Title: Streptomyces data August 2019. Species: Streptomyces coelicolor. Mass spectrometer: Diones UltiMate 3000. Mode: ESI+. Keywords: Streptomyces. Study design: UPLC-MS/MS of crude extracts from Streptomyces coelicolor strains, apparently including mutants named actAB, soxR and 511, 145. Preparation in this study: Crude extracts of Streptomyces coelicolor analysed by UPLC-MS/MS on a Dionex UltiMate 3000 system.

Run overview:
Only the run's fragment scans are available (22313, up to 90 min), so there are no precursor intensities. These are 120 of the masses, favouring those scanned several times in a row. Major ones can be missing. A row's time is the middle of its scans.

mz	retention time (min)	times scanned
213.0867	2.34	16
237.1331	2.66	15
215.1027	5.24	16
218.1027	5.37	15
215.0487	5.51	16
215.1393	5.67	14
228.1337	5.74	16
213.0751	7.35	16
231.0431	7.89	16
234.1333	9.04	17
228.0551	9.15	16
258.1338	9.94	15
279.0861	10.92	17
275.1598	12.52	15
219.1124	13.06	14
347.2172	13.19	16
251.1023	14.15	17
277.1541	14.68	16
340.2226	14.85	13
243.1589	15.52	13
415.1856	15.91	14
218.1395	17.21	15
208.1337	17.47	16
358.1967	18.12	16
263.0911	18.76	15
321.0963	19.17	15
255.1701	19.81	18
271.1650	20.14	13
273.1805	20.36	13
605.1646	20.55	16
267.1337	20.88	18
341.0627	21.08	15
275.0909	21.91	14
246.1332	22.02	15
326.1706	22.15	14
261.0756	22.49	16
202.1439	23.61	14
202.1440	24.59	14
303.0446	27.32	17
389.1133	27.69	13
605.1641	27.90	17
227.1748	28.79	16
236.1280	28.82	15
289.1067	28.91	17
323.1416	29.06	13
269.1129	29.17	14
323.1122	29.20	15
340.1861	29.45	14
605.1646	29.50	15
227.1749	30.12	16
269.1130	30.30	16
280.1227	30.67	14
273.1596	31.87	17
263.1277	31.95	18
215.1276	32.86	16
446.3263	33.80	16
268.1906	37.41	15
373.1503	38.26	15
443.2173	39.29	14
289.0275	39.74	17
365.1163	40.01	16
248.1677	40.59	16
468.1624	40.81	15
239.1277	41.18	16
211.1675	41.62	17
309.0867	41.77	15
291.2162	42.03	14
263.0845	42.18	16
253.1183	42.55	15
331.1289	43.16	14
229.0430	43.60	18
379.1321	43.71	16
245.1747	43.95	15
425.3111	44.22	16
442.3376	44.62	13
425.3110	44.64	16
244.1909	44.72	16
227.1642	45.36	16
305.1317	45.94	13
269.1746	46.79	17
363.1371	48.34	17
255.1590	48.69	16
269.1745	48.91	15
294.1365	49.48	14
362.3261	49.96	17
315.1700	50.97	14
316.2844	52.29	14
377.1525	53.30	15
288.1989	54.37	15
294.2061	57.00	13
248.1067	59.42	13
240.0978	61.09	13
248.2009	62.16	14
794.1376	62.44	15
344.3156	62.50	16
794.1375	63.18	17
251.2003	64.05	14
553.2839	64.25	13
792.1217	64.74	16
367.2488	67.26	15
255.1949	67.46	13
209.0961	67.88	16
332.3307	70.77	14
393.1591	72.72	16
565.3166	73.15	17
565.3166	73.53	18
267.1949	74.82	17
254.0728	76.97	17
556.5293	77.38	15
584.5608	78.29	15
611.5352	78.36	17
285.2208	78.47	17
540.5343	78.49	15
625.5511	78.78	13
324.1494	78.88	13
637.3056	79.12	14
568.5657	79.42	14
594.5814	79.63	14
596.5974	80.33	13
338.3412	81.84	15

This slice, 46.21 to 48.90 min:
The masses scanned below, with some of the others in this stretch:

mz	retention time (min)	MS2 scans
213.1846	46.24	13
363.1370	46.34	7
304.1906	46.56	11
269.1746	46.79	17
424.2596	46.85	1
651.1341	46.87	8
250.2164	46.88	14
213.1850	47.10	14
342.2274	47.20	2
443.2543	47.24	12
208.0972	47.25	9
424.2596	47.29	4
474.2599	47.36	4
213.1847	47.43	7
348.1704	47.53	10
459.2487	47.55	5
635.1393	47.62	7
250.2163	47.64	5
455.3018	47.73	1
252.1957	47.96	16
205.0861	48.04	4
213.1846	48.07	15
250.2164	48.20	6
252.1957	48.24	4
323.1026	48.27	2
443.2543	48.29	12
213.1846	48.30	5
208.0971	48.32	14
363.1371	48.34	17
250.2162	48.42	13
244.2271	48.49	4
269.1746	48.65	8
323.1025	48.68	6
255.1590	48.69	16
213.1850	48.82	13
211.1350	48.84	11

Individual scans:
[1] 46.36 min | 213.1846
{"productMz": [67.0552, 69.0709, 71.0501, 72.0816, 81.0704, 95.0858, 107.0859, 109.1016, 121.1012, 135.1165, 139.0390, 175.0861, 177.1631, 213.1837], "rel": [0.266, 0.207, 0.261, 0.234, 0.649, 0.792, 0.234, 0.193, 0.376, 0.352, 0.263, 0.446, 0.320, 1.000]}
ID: Losses from the precursor: 2 H2O to 177.1631. By mass alone: 109.1016 C8H13+, 95.0858 C7H11+, 81.0704 C6H9+. No formula scored well. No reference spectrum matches.

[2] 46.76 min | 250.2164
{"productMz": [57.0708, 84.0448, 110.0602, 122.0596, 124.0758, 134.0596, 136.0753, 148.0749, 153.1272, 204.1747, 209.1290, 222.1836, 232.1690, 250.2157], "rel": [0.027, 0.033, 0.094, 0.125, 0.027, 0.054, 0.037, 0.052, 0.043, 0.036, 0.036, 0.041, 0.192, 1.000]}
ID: Losses from the precursor: C2H4 to 222.1836, C2H6O to 204.1747. Assigned ions: 222.1836 C14H24NO+, 204.1747 C14H22N+, 153.1272 C10H17O+, 136.0753 C8H10NO+, 122.0596 C7H8NO+, 110.0602 C6H8NO+. Tentative composition C16H28NO+. Estimated probability 0.71.

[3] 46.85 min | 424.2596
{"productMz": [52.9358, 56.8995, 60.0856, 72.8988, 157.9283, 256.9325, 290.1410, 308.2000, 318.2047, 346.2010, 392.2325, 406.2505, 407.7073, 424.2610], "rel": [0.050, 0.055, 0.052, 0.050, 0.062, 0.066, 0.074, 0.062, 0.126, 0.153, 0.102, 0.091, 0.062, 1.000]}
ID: Losses from the precursor: CH4O to 392.2325. Tentative composition C25H34N3O3+. Estimated probability 0.68.

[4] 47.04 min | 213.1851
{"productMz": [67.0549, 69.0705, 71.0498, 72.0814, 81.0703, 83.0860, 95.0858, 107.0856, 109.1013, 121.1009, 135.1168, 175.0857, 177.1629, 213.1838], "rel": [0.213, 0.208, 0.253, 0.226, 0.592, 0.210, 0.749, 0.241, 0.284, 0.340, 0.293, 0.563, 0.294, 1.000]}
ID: Losses from the precursor: 2 H2O to 177.1629. By mass alone: 109.1013 C8H13+, 95.0858 C7H11+, 81.0703 C6H9+, 71.0498 C4H7O+, 67.0549 C5H7+. No formula scored well. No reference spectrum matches.

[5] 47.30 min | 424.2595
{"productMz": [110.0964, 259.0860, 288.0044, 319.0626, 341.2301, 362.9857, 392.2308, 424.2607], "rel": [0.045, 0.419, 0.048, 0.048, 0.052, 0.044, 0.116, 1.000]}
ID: Losses from the precursor: CH4O to 392.2308. Tentative composition C25H34N3O3+. This ion alone may not settle the call.

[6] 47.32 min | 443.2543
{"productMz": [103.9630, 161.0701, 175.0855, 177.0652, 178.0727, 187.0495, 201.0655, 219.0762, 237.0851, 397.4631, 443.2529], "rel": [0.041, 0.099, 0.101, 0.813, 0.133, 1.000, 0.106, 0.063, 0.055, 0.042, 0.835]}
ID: Ranked ion formulas (unconfirmed): C25H35N2O5+, score 0.35. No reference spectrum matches.

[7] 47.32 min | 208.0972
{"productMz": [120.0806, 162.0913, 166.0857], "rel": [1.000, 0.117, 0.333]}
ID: Losses from the precursor: C2H2O to 166.0857, CH2O2 to 162.0913. Tentatively N-acetylphenylalanine, CC(=O)NC(Cc1ccccc1)C(=O)O (C11H13NO3, [M+H]+). Estimated probability 0.61. Likely class: Carboxylic acids and derivatives.
Structure candidates for C11H13NO3 [M+H]+, most likely first:
N-acetylphenylalanine, CC(=O)NC(Cc1ccccc1)C(=O)O 61%
none of these 39%

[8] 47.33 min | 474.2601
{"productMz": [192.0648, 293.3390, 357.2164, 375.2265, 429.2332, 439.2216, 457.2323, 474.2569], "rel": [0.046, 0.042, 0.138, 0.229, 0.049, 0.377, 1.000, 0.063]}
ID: Losses from the precursor: NH3 to 457.2323, H2O + NH3 to 439.2216. Fragment formulas: 457.2323 C25H33N2O6+, 439.2216 C25H31N2O5+. Tentative composition C25H36N3O6+. Estimated probability 0.64.

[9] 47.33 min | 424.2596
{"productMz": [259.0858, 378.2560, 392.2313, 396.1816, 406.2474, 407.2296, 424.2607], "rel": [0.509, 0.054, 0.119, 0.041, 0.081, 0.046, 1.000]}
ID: Losses from the precursor: H2O to 406.2474, CH4O to 392.2313. Tentative composition C25H34N3O3+. This ion alone may not settle the call.

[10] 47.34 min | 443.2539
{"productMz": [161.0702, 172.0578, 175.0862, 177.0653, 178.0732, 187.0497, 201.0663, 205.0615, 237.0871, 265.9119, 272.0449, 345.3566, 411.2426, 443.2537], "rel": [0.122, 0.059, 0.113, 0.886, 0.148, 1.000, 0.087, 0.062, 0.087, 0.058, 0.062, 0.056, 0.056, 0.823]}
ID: Ranked ion formulas (unconfirmed): C25H35N2O5+, score 0.42. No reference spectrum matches.

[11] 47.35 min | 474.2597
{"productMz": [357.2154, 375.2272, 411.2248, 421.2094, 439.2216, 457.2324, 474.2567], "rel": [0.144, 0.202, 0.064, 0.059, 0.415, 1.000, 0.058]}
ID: Losses from the precursor: NH3 to 457.2324, H2O + NH3 to 439.2216. Assigned product ions: 457.2324 C25H33N2O6+, 439.2216 C25H31N2O5+, 375.2272 C21H31N2O4+. Tentative composition C25H36N3O6+. Estimated probability 0.64.

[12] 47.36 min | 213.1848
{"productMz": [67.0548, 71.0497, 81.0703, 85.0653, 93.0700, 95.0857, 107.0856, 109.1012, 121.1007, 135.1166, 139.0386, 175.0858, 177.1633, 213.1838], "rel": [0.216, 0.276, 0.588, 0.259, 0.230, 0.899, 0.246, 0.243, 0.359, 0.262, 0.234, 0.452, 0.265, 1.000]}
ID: Losses from the precursor: 2 H2O to 177.1633. By mass alone: 109.1012 C8H13+, 95.0857 C7H11+, 85.0653 C5H9O+, 81.0703 C6H9+, 71.0497 C4H7O+. No formula scored well. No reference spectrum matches.

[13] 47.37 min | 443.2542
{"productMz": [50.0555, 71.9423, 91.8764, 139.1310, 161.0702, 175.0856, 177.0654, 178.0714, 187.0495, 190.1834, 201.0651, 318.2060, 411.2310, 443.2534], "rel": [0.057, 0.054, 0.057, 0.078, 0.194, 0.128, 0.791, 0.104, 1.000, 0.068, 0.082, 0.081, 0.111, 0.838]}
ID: Ranked ion formulas (unconfirmed): C25H35N2O5+, score 0.40. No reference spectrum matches.

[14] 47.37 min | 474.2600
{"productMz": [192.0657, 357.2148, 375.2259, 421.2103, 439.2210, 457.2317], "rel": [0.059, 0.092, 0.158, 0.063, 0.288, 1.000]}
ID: Losses from the precursor: NH3 to 457.2317, H2O + NH3 to 439.2210. Tentative composition C25H36N3O6+. Estimated probability 0.64.

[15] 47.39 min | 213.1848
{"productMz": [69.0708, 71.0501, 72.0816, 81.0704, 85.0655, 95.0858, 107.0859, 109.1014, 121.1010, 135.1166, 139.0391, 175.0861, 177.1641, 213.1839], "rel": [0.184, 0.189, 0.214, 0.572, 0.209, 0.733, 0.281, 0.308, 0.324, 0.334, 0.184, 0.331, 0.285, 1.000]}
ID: Losses from the precursor: 2 H2O to 177.1641. Peaks explained: 135.1166 C10H15+, 95.0858 C7H11+, 81.0704 C6H9+. C13H25O2+; most likely C13H24O2 as [M+H]+. No structure assigned. Estimated probability 0.89.

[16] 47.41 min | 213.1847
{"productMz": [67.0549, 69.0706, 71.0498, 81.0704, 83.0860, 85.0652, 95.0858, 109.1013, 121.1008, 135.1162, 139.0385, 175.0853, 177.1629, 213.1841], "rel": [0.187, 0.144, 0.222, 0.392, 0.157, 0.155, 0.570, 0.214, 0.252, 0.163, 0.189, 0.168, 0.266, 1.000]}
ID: Losses from the precursor: 2 H2O to 177.1629. By mass alone: 109.1013 C8H13+, 95.0858 C7H11+, 81.0704 C6H9+, 71.0498 C4H7O+, 67.0549 C5H7+. No formula scored well. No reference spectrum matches.

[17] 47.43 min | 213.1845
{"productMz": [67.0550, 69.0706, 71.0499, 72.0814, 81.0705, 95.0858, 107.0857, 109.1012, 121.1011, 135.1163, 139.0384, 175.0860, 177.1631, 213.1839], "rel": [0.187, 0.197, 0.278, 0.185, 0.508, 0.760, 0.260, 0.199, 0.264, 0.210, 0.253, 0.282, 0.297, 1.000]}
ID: Losses from the precursor: 2 H2O to 177.1631. By mass alone: 109.1012 C8H13+, 95.0858 C7H11+, 81.0705 C6H9+, 71.0499 C4H7O+, 69.0706 C5H9+. No formula scored well. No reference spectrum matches.

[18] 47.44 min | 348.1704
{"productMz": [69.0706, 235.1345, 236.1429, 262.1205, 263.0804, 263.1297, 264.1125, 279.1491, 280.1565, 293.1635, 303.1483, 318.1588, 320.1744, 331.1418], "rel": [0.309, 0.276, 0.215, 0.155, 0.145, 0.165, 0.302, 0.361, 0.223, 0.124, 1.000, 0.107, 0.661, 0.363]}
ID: Losses from the precursor: NH3 to 331.1418, CO to 320.1744, CH2O to 318.1588, CH3NO to 303.1483. C21H22N3O2+; most likely C21H21N3O2 as [M+H]+. No structure assigned. Estimated probability 0.77.

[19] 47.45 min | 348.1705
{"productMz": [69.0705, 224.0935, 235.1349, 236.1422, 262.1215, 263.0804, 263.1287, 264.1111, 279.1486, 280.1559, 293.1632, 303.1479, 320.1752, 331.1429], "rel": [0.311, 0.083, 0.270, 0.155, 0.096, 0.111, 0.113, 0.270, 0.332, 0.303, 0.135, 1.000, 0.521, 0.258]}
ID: Losses from the precursor: NH3 to 331.1429, CO to 320.1752, CH3NO to 303.1479. Assigned product ions: 320.1752 C20H22N3O+, 303.1479 C20H19N2O+, 279.1486 C18H19N2O+. C21H22N3O2+; most likely C21H21N3O2 as [M+H]+. No structure assigned. Estimated probability 0.77.

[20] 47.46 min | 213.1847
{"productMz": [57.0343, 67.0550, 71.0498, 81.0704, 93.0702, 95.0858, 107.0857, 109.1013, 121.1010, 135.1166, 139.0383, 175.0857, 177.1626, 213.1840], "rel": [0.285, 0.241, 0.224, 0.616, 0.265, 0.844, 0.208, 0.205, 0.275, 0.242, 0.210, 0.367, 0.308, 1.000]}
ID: Losses from the precursor: 2 H2O to 177.1626. By mass alone: 95.0858 C7H11+, 81.0704 C6H9+, 71.0498 C4H7O+, 67.0550 C5H7+, 57.0343 C3H5O+. No formula scored well. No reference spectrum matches.

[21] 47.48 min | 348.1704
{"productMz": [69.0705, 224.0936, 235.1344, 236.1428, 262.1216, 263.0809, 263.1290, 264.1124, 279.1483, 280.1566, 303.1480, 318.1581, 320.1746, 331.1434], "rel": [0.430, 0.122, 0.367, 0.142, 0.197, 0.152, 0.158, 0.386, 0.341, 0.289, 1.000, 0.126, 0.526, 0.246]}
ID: Losses from the precursor: NH3 to 331.1434, CO to 320.1746, CH2O to 318.1581, CH3NO to 303.1480. C21H22N3O2+; most likely C21H21N3O2 as [M+H]+. No structure assigned. Estimated probability 0.77.

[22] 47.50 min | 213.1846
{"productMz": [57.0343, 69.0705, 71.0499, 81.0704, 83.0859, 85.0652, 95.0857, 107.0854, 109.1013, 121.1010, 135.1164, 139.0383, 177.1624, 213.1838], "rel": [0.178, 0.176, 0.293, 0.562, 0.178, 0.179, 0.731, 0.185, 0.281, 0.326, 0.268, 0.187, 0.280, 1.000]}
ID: Losses from the precursor: 2 H2O to 177.1624. By mass alone: 109.1013 C8H13+, 95.0857 C7H11+, 85.0652 C5H9O+, 81.0704 C6H9+, 71.0499 C4H7O+. No formula scored well. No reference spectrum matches.

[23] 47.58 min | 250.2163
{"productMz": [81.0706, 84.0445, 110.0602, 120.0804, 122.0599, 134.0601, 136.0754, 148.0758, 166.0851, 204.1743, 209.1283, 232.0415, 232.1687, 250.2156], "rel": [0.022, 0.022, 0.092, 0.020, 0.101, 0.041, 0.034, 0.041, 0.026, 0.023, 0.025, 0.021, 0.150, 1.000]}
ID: Losses from the precursor: C2H6O to 204.1743. Tentative composition C16H28NO+. Estimated probability 0.71.

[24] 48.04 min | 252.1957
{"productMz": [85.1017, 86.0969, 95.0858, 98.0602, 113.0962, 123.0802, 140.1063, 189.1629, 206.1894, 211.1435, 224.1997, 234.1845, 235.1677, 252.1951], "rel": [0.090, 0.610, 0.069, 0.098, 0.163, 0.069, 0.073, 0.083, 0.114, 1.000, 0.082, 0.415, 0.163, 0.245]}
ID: Losses from the precursor: NH3 to 235.1677, H2O to 234.1845, CH2O2 to 206.1894. Composition C15H26NO2+; not identified further. Estimated probability 1.00.

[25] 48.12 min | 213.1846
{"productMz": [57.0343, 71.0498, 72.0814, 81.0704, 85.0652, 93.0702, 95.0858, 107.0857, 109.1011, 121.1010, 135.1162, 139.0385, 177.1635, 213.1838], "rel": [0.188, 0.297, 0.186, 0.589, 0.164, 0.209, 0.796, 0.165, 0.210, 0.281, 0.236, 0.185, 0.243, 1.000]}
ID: Losses from the precursor: 2 H2O to 177.1635. By mass alone: 109.1011 C8H13+, 95.0858 C7H11+, 81.0704 C6H9+, 71.0498 C4H7O+, 57.0343 C3H5O+. No formula scored well. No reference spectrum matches.

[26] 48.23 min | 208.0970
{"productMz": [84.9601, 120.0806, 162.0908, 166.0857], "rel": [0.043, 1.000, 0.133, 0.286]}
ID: Losses from the precursor: C2H2O to 166.0857, CH2O2 to 162.0908. Peaks explained: 166.0857 C9H12NO2+, 120.0806 C8H10N+. Tentatively N-acetylphenylalanine, CC(=O)NC(Cc1ccccc1)C(=O)O (C11H13NO3, [M+H]+). Estimated probability 0.61. Likely class: Carboxylic acids and derivatives.
Structure candidates for C11H13NO3 [M+H]+, most likely first:
N-acetylphenylalanine, CC(=O)NC(Cc1ccccc1)C(=O)O 61%
none of these 39%

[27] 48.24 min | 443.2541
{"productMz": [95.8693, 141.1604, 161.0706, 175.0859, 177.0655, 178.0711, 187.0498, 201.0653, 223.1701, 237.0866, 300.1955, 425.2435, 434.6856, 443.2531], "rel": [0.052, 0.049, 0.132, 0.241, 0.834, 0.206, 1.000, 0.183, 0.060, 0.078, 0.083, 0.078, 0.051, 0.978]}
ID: Ranked ion formulas (unconfirmed): C25H35N2O5+, score 0.68. Top candidate: [M+H]+ of C25H34N2O5. Assuming C25H35N2O5+: assigned ions: 187.0498 C10H7N2O2+, 177.0655 C9H9N2O2+, 175.0859 C10H11N2O+. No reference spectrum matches.

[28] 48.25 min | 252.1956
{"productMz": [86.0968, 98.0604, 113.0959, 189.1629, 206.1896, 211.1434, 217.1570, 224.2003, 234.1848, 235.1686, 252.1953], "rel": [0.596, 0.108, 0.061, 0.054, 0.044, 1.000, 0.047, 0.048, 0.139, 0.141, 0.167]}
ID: Losses from the precursor: NH3 to 235.1686, H2O to 234.1848. Fragments: 235.1686 C15H23O2+, 234.1848 C15H24NO+, 98.0604 C5H8NO+, 86.0968 C5H12N+. Composition C15H26NO2+; not identified further.

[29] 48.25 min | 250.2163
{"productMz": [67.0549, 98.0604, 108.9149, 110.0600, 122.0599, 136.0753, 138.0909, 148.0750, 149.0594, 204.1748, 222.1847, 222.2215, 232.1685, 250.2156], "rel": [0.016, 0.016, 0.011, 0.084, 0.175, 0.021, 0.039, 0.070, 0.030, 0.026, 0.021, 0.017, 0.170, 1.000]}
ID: Losses from the precursor: C2H4 to 222.1847, C2H6O to 204.1748. Tentatively 4-(decylamino)phenol, CCCCCCCCCCNc1ccc(O)cc1 or a related isomer (C16H27NO, [M+H]+). Estimated probability 0.65.
Structure candidates for C16H27NO [M+H]+, most likely first:
4-(decylamino)phenol, CCCCCCCCCCNc1ccc(O)cc1 16%
none of these 84%

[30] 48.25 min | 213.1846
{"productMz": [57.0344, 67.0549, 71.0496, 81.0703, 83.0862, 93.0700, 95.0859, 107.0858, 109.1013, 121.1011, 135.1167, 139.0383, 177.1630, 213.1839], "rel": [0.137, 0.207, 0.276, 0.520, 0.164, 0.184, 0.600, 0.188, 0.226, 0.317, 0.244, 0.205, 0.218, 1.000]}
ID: Losses from the precursor: 2 H2O to 177.1630. By mass alone: 109.1013 C8H13+, 95.0859 C7H11+, 81.0703 C6H9+, 71.0496 C4H7O+, 67.0549 C5H7+. No formula scored well. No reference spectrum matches.

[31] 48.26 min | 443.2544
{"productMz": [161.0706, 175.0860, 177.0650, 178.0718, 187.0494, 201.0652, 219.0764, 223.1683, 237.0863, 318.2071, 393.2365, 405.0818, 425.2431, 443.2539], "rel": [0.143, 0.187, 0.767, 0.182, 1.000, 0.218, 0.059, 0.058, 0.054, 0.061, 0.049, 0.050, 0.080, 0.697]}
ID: Tentative composition C25H35N2O5+. This spectrum alone may not be enough to confirm it. Estimated probability 0.69.

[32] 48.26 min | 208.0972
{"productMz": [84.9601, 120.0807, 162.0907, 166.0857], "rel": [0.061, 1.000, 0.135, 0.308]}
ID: Losses from the precursor: C2H2O to 166.0857, CH2O2 to 162.0907. Tentatively N-acetylphenylalanine, CC(=O)NC(Cc1ccccc1)C(=O)O (C11H13NO3, [M+H]+). Estimated probability 0.61. Likely class: Carboxylic acids and derivatives.
Structure candidates for C11H13NO3 [M+H]+, most likely first:
N-acetylphenylalanine, CC(=O)NC(Cc1ccccc1)C(=O)O 61%
none of these 39%

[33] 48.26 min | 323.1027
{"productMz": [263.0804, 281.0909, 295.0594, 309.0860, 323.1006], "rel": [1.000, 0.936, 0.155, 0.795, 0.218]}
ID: Losses from the precursor: C2H2O to 281.0909, C2H4O2 to 263.0804. Tentatively COC(=O)c1cc2c([nH]c3ccccc32)c(-c2ccc(CO)o2)n1 (C18H14N2O4, [M+H]+). Estimated probability 0.64.
Structure candidates for C18H14N2O4 [M+H]+, most likely first:
COC(=O)c1cc2c([nH]c3ccccc32)c(-c2ccc(CO)o2)n1 64%
none of these 36%

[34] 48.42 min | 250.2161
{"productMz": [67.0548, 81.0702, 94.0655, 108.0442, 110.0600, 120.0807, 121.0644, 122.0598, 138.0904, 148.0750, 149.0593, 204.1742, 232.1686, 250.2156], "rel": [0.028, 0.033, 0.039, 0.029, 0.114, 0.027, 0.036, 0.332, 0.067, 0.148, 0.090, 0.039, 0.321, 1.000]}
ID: Losses from the precursor: C2H6O to 204.1742. Assigned ions: 138.0904 C8H12NO+, 122.0598 C7H8NO+, 110.0600 C6H8NO+. Tentative composition C16H28NO+. Estimated probability 0.71.

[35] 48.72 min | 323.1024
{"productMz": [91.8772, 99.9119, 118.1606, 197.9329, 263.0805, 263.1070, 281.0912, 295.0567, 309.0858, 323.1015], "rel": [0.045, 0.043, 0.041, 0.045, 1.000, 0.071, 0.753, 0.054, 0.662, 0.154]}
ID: Losses from the precursor: C2H2O to 281.0912, C2H4O2 to 263.0805. Assigned product ions: 281.0912 C16H13N2O3+, 263.0805 C16H11N2O2+. Tentatively COC(=O)c1cc2c([nH]c3ccccc32)c(-c2ccc(CO)o2)n1 (C18H14N2O4, [M+H]+). Estimated probability 0.63.
Structure candidates for C18H14N2O4 [M+H]+, most likely first:
COC(=O)c1cc2c([nH]c3ccccc32)c(-c2ccc(CO)o2)n1 63%
none of these 37%

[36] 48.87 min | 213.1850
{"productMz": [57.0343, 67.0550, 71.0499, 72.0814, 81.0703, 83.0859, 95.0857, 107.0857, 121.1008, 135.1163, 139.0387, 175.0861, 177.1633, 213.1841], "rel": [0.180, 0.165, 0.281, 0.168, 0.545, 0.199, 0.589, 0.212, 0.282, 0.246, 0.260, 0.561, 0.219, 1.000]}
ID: Losses from the precursor: 2 H2O to 177.1633. By mass alone: 95.0857 C7H11+, 83.0859 C6H11+, 81.0703 C6H9+, 71.0499 C4H7O+, 57.0343 C3H5O+. No formula scored well. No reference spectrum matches.

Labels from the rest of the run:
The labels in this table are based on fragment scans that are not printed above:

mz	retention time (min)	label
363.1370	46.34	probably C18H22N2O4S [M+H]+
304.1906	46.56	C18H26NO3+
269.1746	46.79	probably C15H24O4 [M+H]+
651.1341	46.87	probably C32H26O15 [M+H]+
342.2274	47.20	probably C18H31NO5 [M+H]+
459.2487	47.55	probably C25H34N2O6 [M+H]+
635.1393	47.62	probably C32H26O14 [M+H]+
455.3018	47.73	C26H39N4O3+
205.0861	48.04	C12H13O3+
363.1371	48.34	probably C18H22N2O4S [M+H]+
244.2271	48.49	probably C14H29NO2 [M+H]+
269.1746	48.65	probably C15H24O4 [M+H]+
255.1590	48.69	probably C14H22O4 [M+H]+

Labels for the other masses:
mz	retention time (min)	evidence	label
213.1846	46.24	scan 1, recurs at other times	unassigned (perhaps background, or a peak's tail)
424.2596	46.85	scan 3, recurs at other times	tentatively C25H34N3O3+ (perhaps background, or a peak's tail)
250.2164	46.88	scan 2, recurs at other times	tentatively C16H28NO+ (perhaps background, or a peak's tail)
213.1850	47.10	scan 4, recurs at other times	unassigned (perhaps background, or a peak's tail)
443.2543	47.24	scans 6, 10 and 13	unassigned
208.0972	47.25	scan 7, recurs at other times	tentatively N-acetylphenylalanine, C11H13NO3 [M+H]+ (perhaps background, or a peak's tail)
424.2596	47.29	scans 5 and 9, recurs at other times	tentatively C25H34N3O3+ (perhaps background, or a peak's tail)
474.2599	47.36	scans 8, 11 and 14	tentatively C25H36N3O6+
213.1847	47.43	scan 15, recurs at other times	probably C13H24O2 [M+H]+ (perhaps background, or a peak's tail)
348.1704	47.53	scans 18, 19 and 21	probably C21H21N3O2 [M+H]+
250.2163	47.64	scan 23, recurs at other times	tentatively C16H28NO+ (perhaps background, or a peak's tail)
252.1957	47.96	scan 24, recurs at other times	C15H26NO2+ (perhaps background, or a peak's tail)
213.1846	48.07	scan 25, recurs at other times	unassigned (perhaps background, or a peak's tail)
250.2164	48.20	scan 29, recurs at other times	tentatively 4-(decylamino)phenol or an isomer, C16H27NO [M+H]+ (perhaps background, or a peak's tail)
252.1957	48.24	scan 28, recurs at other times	probably C15H26NO2+ (perhaps background, or a peak's tail)
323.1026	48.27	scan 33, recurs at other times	tentatively COC(=O)c1cc2c([nH]c3ccccc32)c(-c2ccc(CO)o2)n1, C18H14N2O4 [M+H]+ (perhaps background, or a peak's tail)
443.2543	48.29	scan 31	tentatively C25H35N2O5+
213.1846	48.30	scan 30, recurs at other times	unassigned (perhaps background, or a peak's tail)
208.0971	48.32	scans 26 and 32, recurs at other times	tentatively N-acetylphenylalanine, C11H13NO3 [M+H]+ (perhaps background, or a peak's tail)
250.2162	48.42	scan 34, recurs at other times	tentatively C16H28NO+ (perhaps background, or a peak's tail)
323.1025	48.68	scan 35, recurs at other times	tentatively COC(=O)c1cc2c([nH]c3ccccc32)c(-c2ccc(CO)o2)n1, C18H14N2O4 [M+H]+ (perhaps background, or a peak's tail)
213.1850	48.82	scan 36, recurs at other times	unassigned (perhaps background, or a peak's tail)
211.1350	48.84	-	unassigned